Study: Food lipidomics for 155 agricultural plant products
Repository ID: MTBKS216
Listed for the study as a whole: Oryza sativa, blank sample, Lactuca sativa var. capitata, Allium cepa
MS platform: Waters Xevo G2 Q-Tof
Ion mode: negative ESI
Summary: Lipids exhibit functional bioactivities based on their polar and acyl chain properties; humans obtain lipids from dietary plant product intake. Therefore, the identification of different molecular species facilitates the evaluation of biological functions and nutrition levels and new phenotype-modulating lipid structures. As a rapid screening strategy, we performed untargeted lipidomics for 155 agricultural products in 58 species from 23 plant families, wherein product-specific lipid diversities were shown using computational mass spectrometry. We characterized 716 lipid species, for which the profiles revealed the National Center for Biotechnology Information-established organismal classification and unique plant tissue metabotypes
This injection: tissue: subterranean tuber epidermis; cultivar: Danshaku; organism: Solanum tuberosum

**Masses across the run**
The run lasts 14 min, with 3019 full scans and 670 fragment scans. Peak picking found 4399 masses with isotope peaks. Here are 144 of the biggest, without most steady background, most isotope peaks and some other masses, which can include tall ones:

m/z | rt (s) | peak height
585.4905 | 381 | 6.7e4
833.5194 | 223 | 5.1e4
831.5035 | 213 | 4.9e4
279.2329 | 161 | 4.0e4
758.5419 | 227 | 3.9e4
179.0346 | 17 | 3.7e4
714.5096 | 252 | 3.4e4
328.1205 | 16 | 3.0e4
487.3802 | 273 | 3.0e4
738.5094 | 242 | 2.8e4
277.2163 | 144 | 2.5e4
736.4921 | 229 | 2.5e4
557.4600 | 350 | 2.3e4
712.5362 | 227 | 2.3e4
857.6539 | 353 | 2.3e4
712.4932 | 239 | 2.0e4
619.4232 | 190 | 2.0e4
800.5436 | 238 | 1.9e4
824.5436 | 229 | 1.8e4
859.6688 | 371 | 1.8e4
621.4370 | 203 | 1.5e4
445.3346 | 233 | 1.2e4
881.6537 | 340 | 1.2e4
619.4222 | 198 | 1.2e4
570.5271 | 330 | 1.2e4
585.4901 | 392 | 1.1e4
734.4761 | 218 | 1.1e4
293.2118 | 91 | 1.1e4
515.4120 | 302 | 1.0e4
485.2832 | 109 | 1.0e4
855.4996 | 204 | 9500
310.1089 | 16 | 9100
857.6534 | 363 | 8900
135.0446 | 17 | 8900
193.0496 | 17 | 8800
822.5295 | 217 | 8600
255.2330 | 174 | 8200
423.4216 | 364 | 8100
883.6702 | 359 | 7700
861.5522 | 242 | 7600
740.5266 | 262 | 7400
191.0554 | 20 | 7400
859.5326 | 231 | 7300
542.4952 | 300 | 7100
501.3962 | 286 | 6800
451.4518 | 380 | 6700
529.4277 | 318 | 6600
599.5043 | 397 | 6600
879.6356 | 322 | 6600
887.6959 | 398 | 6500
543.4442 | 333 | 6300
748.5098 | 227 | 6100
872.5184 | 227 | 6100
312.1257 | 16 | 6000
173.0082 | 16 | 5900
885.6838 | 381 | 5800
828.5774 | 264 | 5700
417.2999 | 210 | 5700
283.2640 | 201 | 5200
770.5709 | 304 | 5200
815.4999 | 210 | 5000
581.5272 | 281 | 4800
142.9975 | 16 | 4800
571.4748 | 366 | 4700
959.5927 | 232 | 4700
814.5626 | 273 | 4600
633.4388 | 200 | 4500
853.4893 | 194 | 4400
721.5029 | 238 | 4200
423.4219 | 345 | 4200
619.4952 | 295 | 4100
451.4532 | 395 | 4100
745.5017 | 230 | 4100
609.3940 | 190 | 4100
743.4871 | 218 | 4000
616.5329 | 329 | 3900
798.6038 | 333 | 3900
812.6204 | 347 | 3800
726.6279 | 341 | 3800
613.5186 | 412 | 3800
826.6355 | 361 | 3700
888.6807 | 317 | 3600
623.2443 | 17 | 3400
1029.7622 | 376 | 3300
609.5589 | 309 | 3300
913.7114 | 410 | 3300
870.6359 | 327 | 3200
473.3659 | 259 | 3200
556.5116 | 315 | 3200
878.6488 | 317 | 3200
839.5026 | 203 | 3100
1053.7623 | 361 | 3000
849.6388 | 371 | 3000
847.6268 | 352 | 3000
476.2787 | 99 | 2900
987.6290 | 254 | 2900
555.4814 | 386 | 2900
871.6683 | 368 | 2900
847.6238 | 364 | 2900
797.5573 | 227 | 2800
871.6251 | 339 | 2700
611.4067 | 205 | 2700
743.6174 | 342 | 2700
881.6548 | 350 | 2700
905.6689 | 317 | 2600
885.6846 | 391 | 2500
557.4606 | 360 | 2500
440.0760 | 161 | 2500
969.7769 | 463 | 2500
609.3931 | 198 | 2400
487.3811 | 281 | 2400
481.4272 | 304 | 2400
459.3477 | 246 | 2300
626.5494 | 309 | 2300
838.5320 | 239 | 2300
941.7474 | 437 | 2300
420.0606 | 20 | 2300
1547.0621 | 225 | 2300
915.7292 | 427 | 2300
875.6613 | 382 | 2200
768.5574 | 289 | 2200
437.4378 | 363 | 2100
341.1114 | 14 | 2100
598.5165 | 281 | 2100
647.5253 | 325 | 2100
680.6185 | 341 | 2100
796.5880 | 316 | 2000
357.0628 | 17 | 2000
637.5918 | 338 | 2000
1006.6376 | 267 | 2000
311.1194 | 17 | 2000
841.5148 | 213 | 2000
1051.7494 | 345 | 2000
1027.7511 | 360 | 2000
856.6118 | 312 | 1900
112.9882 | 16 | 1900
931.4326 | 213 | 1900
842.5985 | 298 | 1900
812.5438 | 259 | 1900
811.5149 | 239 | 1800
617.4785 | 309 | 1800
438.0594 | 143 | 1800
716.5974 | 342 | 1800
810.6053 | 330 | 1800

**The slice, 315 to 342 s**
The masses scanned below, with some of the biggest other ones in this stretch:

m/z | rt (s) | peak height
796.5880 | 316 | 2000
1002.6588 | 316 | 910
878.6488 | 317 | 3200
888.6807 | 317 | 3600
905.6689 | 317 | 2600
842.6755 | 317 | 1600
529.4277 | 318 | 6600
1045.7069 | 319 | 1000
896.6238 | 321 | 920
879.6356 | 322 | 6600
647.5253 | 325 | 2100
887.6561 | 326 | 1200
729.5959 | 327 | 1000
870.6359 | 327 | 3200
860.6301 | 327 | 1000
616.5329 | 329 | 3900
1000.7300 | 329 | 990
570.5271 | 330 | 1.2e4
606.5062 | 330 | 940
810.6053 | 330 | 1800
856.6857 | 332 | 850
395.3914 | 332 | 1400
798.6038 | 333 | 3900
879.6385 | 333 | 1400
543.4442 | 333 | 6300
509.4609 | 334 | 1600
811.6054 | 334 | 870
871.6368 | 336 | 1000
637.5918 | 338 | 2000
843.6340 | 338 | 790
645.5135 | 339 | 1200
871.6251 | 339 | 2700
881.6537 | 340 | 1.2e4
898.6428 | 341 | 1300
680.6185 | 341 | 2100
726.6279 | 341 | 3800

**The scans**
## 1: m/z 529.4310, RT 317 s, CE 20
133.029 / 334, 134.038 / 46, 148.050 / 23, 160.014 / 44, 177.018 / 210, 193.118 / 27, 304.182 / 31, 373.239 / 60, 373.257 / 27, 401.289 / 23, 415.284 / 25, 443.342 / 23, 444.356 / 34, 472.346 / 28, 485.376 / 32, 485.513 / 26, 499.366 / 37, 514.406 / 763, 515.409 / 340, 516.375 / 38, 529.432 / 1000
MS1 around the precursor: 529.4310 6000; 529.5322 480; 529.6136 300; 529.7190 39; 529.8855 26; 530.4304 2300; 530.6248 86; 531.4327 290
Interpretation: Best ion formula, uncertain: C34H57O4-. A better scan would help confirm this.
Annotated peaks:
133.029: C8H5O2-
177.018: C9H5O4-
373.239: C23H33O4- (loss of C11H24)
529.432: precursor

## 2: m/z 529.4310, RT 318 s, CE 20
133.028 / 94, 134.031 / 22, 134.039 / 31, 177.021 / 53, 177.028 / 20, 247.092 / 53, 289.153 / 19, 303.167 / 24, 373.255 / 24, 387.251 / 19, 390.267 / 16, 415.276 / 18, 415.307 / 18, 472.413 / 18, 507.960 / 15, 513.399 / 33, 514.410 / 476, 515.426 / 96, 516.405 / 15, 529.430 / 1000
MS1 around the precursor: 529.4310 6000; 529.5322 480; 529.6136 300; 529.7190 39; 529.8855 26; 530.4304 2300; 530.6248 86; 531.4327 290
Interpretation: Best ion formula, uncertain: C34H57O4-. A better scan would help confirm this.

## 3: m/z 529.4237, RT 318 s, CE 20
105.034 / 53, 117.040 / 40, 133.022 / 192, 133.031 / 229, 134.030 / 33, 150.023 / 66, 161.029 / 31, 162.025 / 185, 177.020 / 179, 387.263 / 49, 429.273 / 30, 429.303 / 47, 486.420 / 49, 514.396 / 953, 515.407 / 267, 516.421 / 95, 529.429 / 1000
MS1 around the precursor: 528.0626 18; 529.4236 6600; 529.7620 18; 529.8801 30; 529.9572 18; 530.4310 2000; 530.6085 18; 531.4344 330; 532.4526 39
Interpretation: Best ion formula, uncertain: C34H57O4-. A better scan would help confirm this.

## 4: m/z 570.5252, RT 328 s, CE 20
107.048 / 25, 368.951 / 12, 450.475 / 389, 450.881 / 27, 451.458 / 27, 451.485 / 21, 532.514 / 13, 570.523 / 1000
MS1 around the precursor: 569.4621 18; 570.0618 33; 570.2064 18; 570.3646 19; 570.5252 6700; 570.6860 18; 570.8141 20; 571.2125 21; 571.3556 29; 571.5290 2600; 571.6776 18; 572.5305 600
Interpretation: Ion formula C38H68NO2-; adduct and structure open. A better scan would help confirm this.

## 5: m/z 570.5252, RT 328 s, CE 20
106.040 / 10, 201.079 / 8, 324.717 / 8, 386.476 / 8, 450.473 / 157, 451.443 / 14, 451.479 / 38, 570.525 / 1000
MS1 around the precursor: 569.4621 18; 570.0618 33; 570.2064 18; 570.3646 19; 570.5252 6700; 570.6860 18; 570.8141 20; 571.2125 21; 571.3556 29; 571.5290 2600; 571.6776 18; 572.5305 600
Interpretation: Ion formula C38H68NO2-; adduct and structure open.

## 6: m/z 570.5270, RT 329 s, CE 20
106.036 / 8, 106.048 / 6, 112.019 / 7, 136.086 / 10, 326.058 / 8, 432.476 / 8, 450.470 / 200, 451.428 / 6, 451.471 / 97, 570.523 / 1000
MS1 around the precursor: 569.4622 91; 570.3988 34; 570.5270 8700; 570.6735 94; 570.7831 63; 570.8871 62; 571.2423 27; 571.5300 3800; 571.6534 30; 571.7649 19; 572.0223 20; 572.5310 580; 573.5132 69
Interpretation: Tentatively N-[2-(4-hydroxyphenyl)ethyl]triacontanamide, CCCCCCCCCCCCCCCCCCCCCCCCCCCCCC(=O)NCCc1ccc(O)cc1 or a related isomer (C38H69NO2, [M-H]-). Likely class: Phenols.
Ranked candidates for C38H69NO2 [M-H]-:
N-[2-(4-hydroxyphenyl)ethyl]triacontanamide, CCCCCCCCCCCCCCCCCCCCCCCCCCCCCC(=O)NCCc1ccc(O)cc1: 0.18
not listed: 0.82
Annotated peaks:
450.470: C30H60NO- (loss of C8H8O)
570.523: precursor

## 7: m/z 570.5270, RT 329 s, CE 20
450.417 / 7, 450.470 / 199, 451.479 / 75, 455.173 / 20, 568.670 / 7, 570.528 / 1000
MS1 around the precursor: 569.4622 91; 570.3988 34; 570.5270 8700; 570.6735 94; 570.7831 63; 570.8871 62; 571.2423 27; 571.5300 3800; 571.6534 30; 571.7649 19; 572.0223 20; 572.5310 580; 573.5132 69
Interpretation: Tentatively N-[2-(4-hydroxyphenyl)ethyl]triacontanamide, CCCCCCCCCCCCCCCCCCCCCCCCCCCCCC(=O)NCCc1ccc(O)cc1 or a related isomer (C38H69NO2, [M-H]-). Likely class: Phenols.
Annotated peaks:
450.470: C30H60NO- (loss of C8H8O)
570.528: precursor

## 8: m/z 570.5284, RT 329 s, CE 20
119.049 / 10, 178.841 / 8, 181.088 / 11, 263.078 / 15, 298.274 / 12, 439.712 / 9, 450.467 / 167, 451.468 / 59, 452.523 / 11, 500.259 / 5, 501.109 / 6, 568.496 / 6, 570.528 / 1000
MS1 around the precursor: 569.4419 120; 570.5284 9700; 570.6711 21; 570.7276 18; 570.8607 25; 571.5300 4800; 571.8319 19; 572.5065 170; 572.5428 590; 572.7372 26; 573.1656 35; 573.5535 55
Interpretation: Likely N-[2-(4-hydroxyphenyl)ethyl]triacontanamide, CCCCCCCCCCCCCCCCCCCCCCCCCCCCCC(=O)NCCc1ccc(O)cc1 or a close isomer (C38H69NO2, [M-H]-). Likely class: Phenols.
Annotated peaks:
119.049: C8H7O-
298.274: C18H36NO2-
450.467: C30H60NO- (loss of C8H8O)
570.528: precursor

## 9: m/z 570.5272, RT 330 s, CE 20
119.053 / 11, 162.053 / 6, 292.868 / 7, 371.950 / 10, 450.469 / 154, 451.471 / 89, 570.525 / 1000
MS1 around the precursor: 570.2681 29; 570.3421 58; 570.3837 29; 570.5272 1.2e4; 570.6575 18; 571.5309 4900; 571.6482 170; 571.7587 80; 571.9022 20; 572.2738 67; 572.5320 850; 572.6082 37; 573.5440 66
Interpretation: Tentatively N-[2-(4-hydroxyphenyl)ethyl]triacontanamide, CCCCCCCCCCCCCCCCCCCCCCCCCCCCCC(=O)NCCc1ccc(O)cc1 or a related isomer (C38H69NO2, [M-H]-). Likely class: Phenols. A better scan would help confirm this.
Annotated peaks:
450.469: C30H60NO- (loss of C8H8O)
570.525: precursor

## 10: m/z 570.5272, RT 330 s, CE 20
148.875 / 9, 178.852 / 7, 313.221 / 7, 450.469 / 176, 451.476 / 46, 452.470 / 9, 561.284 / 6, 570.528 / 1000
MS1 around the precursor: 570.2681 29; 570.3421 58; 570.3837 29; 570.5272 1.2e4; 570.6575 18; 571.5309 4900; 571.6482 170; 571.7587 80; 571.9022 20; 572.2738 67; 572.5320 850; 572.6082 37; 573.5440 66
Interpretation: Tentatively N-[2-(4-hydroxyphenyl)ethyl]triacontanamide, CCCCCCCCCCCCCCCCCCCCCCCCCCCCCC(=O)NCCc1ccc(O)cc1 or a related isomer (C38H69NO2, [M-H]-). Likely class: Phenols.
Annotated peaks:
450.469: C30H60NO- (loss of C8H8O)
570.528: precursor

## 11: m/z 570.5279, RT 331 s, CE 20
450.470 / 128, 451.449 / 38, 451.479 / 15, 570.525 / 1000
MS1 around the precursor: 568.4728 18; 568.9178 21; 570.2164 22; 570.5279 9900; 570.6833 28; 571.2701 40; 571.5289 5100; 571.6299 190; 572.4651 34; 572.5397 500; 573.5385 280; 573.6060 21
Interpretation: Likely N-[2-(4-hydroxyphenyl)ethyl]triacontanamide, CCCCCCCCCCCCCCCCCCCCCCCCCCCCCC(=O)NCCc1ccc(O)cc1 or a close isomer (C38H69NO2, [M-H]-).
Ranked candidates for C38H69NO2 [M-H]-:
N-[2-(4-hydroxyphenyl)ethyl]triacontanamide, CCCCCCCCCCCCCCCCCCCCCCCCCCCCCC(=O)NCCc1ccc(O)cc1: 0.46
CCCCCCCCCCCCCCCCCCCCCCCCCCCCCC(=O)NCCc1cccc(O)c1 (in silico): 0.06
not listed: 0.48
Annotated peaks:
450.470: C30H60NO- (loss of C8H8O)
451.449: C30H59O2- (loss of C8H9N)
570.525: precursor

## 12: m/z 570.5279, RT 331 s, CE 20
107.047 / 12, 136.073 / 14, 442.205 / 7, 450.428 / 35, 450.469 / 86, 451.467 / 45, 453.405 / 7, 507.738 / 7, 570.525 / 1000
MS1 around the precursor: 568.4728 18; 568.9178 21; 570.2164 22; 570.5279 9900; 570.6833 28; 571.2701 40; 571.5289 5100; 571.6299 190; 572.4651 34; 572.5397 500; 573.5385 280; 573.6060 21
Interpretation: Tentatively N-[2-(4-hydroxyphenyl)ethyl]triacontanamide, CCCCCCCCCCCCCCCCCCCCCCCCCCCCCC(=O)NCCc1ccc(O)cc1 or a related isomer (C38H69NO2, [M-H]-). Likely class: Phenols.
Annotated peaks:
450.428: C29H56NO2- (loss of C9H12)
450.469: C30H60NO- (loss of C8H8O)
570.525: precursor

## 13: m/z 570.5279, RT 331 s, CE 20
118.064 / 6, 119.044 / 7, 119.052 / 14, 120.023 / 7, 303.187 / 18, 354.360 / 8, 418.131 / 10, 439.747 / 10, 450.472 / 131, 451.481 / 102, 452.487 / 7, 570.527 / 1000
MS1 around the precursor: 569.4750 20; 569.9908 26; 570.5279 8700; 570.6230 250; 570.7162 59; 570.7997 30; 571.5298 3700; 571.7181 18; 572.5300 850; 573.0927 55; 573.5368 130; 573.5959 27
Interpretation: Best ion formula, uncertain: C38H68NO2-. A better scan would help confirm this.

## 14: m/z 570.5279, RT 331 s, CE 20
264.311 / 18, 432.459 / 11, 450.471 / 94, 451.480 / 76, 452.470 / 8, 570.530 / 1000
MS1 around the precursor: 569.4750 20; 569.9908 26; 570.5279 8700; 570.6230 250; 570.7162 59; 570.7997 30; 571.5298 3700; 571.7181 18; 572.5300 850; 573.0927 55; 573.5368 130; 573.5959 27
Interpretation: Tentatively N-[2-(4-hydroxyphenyl)ethyl]triacontanamide, CCCCCCCCCCCCCCCCCCCCCCCCCCCCCC(=O)NCCc1ccc(O)cc1 or a related isomer (C38H69NO2, [M-H]-).
Annotated peaks:
432.459: C30H58N- (loss of C8H10O2)
450.471: C30H60NO- (loss of C8H8O)
570.530: precursor

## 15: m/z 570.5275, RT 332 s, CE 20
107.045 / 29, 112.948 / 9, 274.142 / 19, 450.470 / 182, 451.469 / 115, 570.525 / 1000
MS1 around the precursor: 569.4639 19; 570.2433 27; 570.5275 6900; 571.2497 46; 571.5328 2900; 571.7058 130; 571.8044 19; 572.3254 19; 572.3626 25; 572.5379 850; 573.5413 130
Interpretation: Likely N-[2-(4-hydroxyphenyl)ethyl]triacontanamide, CCCCCCCCCCCCCCCCCCCCCCCCCCCCCC(=O)NCCc1ccc(O)cc1 or a close isomer (C38H69NO2, [M-H]-).
Ranked candidates for C38H69NO2 [M-H]-:
N-[2-(4-hydroxyphenyl)ethyl]triacontanamide, CCCCCCCCCCCCCCCCCCCCCCCCCCCCCC(=O)NCCc1ccc(O)cc1: 0.46
CCCCCCCCCCCCCCCCCCCCCCCCCCCCCC(=O)NCCc1cccc(O)c1 (in silico): 0.05
not listed: 0.49
Annotated peaks:
450.470: C30H60NO- (loss of C8H8O)
570.525: precursor

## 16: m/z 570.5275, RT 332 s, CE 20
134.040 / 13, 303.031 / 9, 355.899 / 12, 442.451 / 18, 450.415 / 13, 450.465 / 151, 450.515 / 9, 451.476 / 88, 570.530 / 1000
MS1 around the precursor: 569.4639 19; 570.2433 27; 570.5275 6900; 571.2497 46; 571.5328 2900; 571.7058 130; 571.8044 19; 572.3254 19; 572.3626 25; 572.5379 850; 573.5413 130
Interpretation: Likely N-[2-(4-hydroxyphenyl)ethyl]triacontanamide, CCCCCCCCCCCCCCCCCCCCCCCCCCCCCC(=O)NCCc1ccc(O)cc1 or a close isomer (C38H69NO2, [M-H]-).
Ranked candidates for C38H69NO2 [M-H]-:
N-[2-(4-hydroxyphenyl)ethyl]triacontanamide, CCCCCCCCCCCCCCCCCCCCCCCCCCCCCC(=O)NCCc1ccc(O)cc1: 0.50
CCCCCCCCCCCCCCCCCCCCCCCCCCCCCC(=O)NCCc1cccc(O)c1 (in silico): 0.04
not listed: 0.46
Annotated peaks:
450.465: C30H60NO- (loss of C8H8O)
570.530: precursor

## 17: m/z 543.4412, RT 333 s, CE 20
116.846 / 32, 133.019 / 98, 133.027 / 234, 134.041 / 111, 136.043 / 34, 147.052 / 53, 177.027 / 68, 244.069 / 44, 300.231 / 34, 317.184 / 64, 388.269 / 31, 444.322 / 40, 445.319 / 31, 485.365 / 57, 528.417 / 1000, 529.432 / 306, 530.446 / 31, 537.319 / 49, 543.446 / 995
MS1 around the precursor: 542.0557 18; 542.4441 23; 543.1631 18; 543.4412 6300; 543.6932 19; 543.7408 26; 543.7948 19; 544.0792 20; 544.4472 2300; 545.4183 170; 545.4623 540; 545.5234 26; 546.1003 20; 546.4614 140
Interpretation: Best ion formula, uncertain: C35H59O4-.
Ranked candidates for C35H60O4 [M-H]-:
pentacosyl (E)-3-(4-hydroxy-3-methoxyphenyl)prop-2-enoate, CCCCCCCCCCCCCCCCCCCCCCCCCOC(=O)C=Cc1ccc(O)c(OC)c1: 0.34
not listed: 0.66
Annotated peaks:
485.365: C31H49O4- (loss of C4H10)
529.432: C34H57O4- (loss of CH2)
543.446: precursor

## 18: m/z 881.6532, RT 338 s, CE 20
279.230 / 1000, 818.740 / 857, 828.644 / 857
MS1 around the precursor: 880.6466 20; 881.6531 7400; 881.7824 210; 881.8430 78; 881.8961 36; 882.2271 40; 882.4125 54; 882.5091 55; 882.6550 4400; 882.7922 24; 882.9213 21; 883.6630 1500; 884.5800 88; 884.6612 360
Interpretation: Best ion formula, uncertain: C54H89O9-.

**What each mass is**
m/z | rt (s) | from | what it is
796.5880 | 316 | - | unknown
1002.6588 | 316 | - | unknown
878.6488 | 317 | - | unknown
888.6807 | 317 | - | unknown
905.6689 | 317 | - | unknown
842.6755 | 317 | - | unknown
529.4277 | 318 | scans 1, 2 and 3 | tentatively C34H57O4-
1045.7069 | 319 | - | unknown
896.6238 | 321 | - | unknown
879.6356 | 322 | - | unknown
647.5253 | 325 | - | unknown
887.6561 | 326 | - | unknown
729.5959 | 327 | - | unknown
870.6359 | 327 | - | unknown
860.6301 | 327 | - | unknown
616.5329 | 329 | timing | probably [M+HCOO]- of the molecule that gives 570.5271 (likely N-[2-(4-hydroxyphenyl)ethyl]triacontanamide or an isomer)
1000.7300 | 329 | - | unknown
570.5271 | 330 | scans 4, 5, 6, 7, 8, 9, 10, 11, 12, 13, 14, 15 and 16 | likely N-[2-(4-hydroxyphenyl)ethyl]triacontanamide or an isomer, C38H69NO2 [M-H]-
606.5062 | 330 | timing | probably [M+Cl]- of the molecule that gives 570.5271 (likely N-[2-(4-hydroxyphenyl)ethyl]triacontanamide or an isomer)
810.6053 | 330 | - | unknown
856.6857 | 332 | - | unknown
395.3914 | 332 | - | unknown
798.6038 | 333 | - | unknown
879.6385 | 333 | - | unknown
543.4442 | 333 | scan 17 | tentatively C35H59O4-
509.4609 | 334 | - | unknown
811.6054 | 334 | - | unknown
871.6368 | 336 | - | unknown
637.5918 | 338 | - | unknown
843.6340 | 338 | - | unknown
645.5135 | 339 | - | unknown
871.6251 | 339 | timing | probably [M+Cl]- of the molecule that gives 881.6537 (tentatively C53H88O7)
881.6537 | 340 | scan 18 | tentatively C54H89O9-, which with 871.6251 and 898.6428 fits [M+HCOO]- of C53H88O7
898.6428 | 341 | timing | probably [M+NO3]- of the molecule that gives 881.6537 (tentatively C53H88O7)
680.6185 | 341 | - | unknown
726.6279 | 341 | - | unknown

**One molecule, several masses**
- At 330 s, 3 masses probably come from one molecule, likely N-[2-(4-hydroxyphenyl)ethyl]triacontanamide or an isomer (C38H69NO2): 570.5271 [M-H]-, 616.5329 [M+HCOO]- and 606.5062 [M+Cl]-.
- At 340 s, 3 masses probably come from one molecule, C53H88O7: 881.6537 [M+HCOO]-, 871.6251 [M+Cl]- and 898.6428 [M+NO3]-.